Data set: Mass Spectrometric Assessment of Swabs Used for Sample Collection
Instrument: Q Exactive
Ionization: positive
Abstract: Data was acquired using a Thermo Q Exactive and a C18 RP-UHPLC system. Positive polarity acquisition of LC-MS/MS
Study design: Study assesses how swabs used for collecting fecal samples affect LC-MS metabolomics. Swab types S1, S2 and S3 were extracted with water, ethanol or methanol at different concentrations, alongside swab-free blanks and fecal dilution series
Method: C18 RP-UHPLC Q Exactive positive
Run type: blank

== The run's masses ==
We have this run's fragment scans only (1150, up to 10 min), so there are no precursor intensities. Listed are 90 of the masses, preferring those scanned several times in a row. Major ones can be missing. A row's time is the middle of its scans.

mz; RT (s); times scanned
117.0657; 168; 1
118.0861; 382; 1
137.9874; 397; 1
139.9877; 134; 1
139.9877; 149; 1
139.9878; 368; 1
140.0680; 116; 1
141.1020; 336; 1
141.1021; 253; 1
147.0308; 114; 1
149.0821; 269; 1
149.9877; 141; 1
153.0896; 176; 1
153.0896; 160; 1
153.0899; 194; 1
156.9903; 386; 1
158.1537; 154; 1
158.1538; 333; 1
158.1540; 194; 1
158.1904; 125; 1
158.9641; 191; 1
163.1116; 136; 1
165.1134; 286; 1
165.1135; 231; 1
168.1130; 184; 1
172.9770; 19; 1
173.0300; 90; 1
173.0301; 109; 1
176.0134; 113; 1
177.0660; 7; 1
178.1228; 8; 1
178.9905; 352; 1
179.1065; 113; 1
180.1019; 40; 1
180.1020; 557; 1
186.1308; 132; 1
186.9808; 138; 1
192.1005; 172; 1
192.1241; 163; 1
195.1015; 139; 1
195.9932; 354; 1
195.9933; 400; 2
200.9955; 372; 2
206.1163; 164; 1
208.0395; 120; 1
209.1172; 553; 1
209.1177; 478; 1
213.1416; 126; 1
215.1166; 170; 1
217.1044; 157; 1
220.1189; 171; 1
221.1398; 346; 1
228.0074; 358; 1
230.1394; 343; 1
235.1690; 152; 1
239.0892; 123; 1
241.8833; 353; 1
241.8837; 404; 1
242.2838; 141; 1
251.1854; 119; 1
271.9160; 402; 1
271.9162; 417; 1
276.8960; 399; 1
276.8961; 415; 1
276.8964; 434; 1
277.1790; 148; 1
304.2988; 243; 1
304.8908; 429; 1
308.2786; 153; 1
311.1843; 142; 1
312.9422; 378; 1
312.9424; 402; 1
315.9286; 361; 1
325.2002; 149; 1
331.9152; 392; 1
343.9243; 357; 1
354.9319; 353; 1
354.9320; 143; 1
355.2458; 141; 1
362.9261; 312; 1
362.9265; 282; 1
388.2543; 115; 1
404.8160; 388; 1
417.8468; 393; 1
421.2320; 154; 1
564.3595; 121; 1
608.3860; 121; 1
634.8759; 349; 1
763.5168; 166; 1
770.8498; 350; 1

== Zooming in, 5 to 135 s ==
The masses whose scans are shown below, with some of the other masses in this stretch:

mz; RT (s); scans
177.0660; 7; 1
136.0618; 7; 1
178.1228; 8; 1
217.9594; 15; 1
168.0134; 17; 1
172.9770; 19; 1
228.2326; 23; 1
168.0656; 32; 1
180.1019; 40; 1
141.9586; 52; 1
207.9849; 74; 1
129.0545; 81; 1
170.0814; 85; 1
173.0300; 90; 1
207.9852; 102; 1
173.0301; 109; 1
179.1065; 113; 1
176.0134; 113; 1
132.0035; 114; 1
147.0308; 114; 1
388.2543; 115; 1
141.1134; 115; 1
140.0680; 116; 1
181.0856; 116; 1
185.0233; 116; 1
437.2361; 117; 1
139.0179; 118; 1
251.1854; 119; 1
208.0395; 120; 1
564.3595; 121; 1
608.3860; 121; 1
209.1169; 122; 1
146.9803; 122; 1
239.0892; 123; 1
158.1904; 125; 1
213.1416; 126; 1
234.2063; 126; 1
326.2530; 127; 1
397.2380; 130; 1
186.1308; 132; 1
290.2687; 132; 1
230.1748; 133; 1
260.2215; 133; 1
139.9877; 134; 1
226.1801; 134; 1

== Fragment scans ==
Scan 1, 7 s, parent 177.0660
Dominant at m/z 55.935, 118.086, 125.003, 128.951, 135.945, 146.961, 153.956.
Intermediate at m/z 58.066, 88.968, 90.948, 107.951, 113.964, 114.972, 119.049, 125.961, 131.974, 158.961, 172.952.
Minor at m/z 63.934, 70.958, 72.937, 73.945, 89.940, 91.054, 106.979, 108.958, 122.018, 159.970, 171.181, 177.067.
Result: Ion formula probably C9H9N2O2+. This spectrum alone may not be enough to confirm it. Much of the strong signal is not assigned to this ion.

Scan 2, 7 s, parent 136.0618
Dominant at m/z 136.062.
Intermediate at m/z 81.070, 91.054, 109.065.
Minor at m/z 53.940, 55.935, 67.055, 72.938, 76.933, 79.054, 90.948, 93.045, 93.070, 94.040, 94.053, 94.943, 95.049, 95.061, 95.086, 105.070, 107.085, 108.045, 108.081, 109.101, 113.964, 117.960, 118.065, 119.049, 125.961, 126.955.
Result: Ion formula probably C5H6N5+. This spectrum alone may not be enough to confirm it.

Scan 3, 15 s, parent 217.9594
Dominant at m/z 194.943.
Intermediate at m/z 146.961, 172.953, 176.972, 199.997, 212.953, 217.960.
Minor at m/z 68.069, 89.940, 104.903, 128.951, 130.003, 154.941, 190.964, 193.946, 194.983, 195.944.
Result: Reads as inorganic or metal-containing ion.

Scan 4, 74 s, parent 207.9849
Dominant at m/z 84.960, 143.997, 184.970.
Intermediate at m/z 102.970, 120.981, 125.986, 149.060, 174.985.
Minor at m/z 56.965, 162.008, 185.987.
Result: Reads as inorganic or metal-containing ion.

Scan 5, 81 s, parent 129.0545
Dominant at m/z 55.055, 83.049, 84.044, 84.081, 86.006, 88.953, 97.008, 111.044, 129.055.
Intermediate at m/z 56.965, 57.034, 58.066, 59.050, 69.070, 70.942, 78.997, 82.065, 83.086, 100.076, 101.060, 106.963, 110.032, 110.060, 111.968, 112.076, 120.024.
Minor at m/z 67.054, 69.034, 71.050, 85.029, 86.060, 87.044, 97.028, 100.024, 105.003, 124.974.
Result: Precursor loses H2O to 111.044, CO to 101.060, CH2O2 to 83.049, C2H2O3 to 55.055. By mass alone: 111.044 C6H7O2+, 101.060 C5H9O2+, 84.044 C4H6NO+, 83.049 C5H7O+, 69.070 C5H9+, 59.050 C3H7O+, 57.034 C3H5O+, 55.055 C4H7+.

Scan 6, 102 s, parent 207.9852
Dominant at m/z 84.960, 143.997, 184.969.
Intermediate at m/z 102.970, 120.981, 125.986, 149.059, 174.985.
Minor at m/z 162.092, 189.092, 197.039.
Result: Reads as inorganic or metal-containing ion.

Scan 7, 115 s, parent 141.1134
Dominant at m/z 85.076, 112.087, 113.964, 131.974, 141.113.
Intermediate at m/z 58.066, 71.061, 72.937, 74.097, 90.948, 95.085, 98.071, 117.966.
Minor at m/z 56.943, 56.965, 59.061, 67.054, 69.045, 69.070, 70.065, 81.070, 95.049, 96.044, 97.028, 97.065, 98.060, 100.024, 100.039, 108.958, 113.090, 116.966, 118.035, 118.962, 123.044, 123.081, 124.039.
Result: Tentatively 1,3,5,7-tetrazatricyclo[5.1.1.13,5]decane, C1N2CN1CN1CN(C1)C2 or a related isomer (C6H12N4, [M+H]+).
Peaks: m/z 58.066 C3H8N+; m/z 71.061 C3H7N2+; m/z 74.097 C4H12N+; m/z 85.076 C4H9N2+; m/z 98.071 C4H8N3+; m/z 112.087 C5H10N3+; m/z 141.113 precursor

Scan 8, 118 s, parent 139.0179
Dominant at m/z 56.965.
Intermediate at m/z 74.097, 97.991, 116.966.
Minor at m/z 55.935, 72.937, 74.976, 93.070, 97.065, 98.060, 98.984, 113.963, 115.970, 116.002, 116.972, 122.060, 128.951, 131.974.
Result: Reads as inorganic or metal-containing ion.

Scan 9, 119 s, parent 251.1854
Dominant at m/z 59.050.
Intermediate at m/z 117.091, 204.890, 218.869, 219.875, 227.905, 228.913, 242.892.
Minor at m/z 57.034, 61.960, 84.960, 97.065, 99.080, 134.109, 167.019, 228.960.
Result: Tentatively Tetrapropylene glycol, CC(O)COC(C)COC(C)COC(C)CO (C12H26O5, [M+H]+). Class: Organooxygen compounds.
Ranked candidates for C12H26O5 [M+H]+: Tetrapropylene glycol, CC(O)COC(C)COC(C)COC(C)CO: 0.59; CC(O)COC(C)COCC(C)OCC(C)O: 0.04; other: 0.37
Peaks: m/z 59.050 C3H7O+; m/z 117.091 C6H13O2+

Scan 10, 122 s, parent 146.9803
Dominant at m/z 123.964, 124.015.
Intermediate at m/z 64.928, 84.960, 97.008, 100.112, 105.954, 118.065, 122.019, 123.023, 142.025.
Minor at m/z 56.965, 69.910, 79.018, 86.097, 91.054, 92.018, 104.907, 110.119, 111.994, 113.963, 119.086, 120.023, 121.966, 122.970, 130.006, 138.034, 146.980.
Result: Unassigned.

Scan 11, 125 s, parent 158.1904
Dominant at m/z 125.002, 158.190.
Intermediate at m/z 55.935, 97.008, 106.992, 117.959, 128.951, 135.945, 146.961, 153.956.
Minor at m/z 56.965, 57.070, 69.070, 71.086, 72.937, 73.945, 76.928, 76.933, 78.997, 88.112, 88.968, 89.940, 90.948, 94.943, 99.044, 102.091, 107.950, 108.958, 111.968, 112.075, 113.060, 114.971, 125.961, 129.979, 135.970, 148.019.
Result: Ion formula probably C10H24N+. This spectrum alone may not be enough to confirm it. Much of the strong signal is not assigned to this ion.

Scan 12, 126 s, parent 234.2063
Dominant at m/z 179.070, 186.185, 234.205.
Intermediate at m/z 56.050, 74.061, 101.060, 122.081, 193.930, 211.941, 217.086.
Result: Ion formula probably C12H28NO3+.
Peaks: m/z 56.050 C3H6N+; m/z 74.061 C3H8NO+; m/z 101.060 C5H9O2+; m/z 122.081 C4H12NO3+; m/z 186.185 C11H24NO+; m/z 234.205 precursor

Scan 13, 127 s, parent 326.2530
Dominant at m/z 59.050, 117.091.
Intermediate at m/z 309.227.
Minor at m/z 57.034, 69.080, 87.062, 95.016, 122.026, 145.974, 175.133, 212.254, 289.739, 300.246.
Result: [M+NH4]+ of C15H32O6; probably PPG (5), CC(O)COC(C)COC(C)COC(C)COC(C)CO or a near isomer. Class: Organooxygen compounds.
Ranked candidates for C15H32O6 [M+NH4]+: PPG (5), CC(O)COC(C)COC(C)COC(C)COC(C)CO: 0.35; OCCCOCCCOCCCOCCCOCCCO: 0.09; CC(O)COCC(C)OC(C)COCC(C)OC(C)CO: 0.03; other: 0.53
Peaks: m/z 57.034 C3H5O+; m/z 59.050 C3H7O+; m/z 117.091 C6H13O2+; m/z 175.133 C9H19O3+; m/z 309.227 C15H33O6+

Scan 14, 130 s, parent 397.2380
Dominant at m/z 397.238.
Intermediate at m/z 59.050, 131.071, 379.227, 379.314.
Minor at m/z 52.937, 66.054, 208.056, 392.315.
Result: Ion formula probably C25H33O4+.
Peaks: m/z 59.050 C3H7O+; m/z 131.071 C6H11O3+; m/z 379.227 C25H31O3+; m/z 397.238 precursor

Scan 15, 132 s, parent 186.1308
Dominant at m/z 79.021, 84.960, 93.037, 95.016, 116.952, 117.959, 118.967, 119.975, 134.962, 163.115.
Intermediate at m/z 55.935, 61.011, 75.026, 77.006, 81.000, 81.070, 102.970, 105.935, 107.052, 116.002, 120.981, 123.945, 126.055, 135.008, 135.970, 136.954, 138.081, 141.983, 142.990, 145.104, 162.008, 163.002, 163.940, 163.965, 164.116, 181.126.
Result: By mass alone: 81.070 C6H9+.

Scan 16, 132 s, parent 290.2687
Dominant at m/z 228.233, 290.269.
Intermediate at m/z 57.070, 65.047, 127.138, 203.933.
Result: C16H36NO3+; most likely C16H35NO3 as [M+H]+. No structure assigned.
Ranked candidates: 2-[decyl-[2-(2-hydroxyethoxy)ethyl]amino]ethanol, CCCCCCCCCCN(CCO)CCOCCO as [M+H]+: 0.21; N,N-bis(2-hydroxyethyl)dodecan-1-amine oxide, CCCCCCCCCCCC[N+]([O-])(CCO)CCO as [M+H]+: 0.07; decyl-tris(2-hydroxyethyl)azanium, CCCCCCCCCC[N+](CCO)(CCO)CCO as [M]+: 0.05; other: 0.67
Peaks: m/z 57.070 C4H9+; m/z 228.233 C14H30NO+; m/z 290.269 precursor

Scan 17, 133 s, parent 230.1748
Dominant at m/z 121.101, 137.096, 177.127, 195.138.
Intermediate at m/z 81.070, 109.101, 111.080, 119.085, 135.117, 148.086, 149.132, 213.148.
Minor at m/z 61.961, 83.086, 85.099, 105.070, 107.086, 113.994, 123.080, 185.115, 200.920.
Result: C12H24NO3+; most likely C12H20O3 as [M+NH4]+. No structure assigned. Class: Lactones.
Peaks: m/z 81.070 C6H9+; m/z 83.086 C6H11+; m/z 105.070 C8H9+; m/z 107.086 C8H11+; m/z 109.101 C8H13+; m/z 111.080 C7H11O+; m/z 119.085 C9H11+; m/z 121.101 C9H13+; m/z 123.080 C8H11O+; m/z 135.117 C10H15+; m/z 137.096 C9H13O+; m/z 149.132 C11H17+; m/z 177.127 C12H17O+; m/z 195.138 C12H19O2+; m/z 213.148 C12H21O3+

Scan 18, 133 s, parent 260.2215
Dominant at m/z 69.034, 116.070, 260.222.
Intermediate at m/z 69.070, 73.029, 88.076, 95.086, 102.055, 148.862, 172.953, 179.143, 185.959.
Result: Ion formula probably C14H30NO3+.
Peaks: m/z 69.034 C4H5O+; m/z 69.070 C5H9+; m/z 73.029 C3H5O2+; m/z 88.076 C4H10NO+; m/z 95.086 C7H11+; m/z 102.055 C4H8NO2+; m/z 116.070 C5H10NO2+; m/z 179.143 C12H19O+; m/z 260.222 precursor

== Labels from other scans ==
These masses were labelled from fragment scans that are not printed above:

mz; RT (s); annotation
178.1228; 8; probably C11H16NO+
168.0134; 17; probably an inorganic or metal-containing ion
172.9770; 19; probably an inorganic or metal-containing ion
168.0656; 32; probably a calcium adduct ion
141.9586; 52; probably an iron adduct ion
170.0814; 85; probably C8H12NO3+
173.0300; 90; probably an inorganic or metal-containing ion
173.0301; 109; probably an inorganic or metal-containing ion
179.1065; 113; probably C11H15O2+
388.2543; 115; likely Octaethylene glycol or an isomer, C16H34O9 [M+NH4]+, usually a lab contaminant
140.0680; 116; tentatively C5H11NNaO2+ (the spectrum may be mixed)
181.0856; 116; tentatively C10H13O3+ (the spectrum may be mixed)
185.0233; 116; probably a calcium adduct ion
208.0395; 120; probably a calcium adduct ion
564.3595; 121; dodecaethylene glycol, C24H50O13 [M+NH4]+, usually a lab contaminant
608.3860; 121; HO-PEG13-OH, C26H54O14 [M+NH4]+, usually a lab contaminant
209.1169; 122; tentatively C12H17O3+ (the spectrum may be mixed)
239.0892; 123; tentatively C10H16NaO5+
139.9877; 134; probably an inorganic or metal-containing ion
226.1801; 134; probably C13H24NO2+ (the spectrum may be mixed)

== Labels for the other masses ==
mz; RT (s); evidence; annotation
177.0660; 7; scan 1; tentatively C9H9N2O2+ (the spectrum may be mixed)
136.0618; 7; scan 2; tentatively C5H6N5+
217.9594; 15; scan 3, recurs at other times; probably an inorganic or metal-containing ion (perhaps background, or a peak's tail)
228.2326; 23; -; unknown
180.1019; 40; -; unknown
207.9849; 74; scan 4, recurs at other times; probably an inorganic or metal-containing ion (perhaps background, or a peak's tail)
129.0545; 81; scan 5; unknown
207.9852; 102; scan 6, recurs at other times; probably an inorganic or metal-containing ion (perhaps background, or a peak's tail)
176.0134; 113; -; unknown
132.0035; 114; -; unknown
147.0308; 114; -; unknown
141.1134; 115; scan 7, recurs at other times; tentatively 1,3,5,7-tetrazatricyclo[5.1.1.13,5]decane or an isomer, C6H12N4 [M+H]+, usually a lab contaminant (perhaps background, or a peak's tail)
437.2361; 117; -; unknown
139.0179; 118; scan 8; probably an inorganic or metal-containing ion
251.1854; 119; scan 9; tentatively Tetrapropylene glycol, C12H26O5 [M+H]+, usually a lab contaminant
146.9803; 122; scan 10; unknown
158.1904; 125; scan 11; tentatively C10H24N+ (the spectrum may be mixed)
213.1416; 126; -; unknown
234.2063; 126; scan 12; tentatively C12H28NO3+
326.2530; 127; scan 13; likely PPG (5) or an isomer, C15H32O6 [M+NH4]+, usually a lab contaminant
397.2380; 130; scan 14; tentatively C25H33O4+
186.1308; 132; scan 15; unknown
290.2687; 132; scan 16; probably C16H35NO3 [M+H]+
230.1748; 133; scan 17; probably C12H20O3 [M+NH4]+
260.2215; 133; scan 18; tentatively C14H30NO3+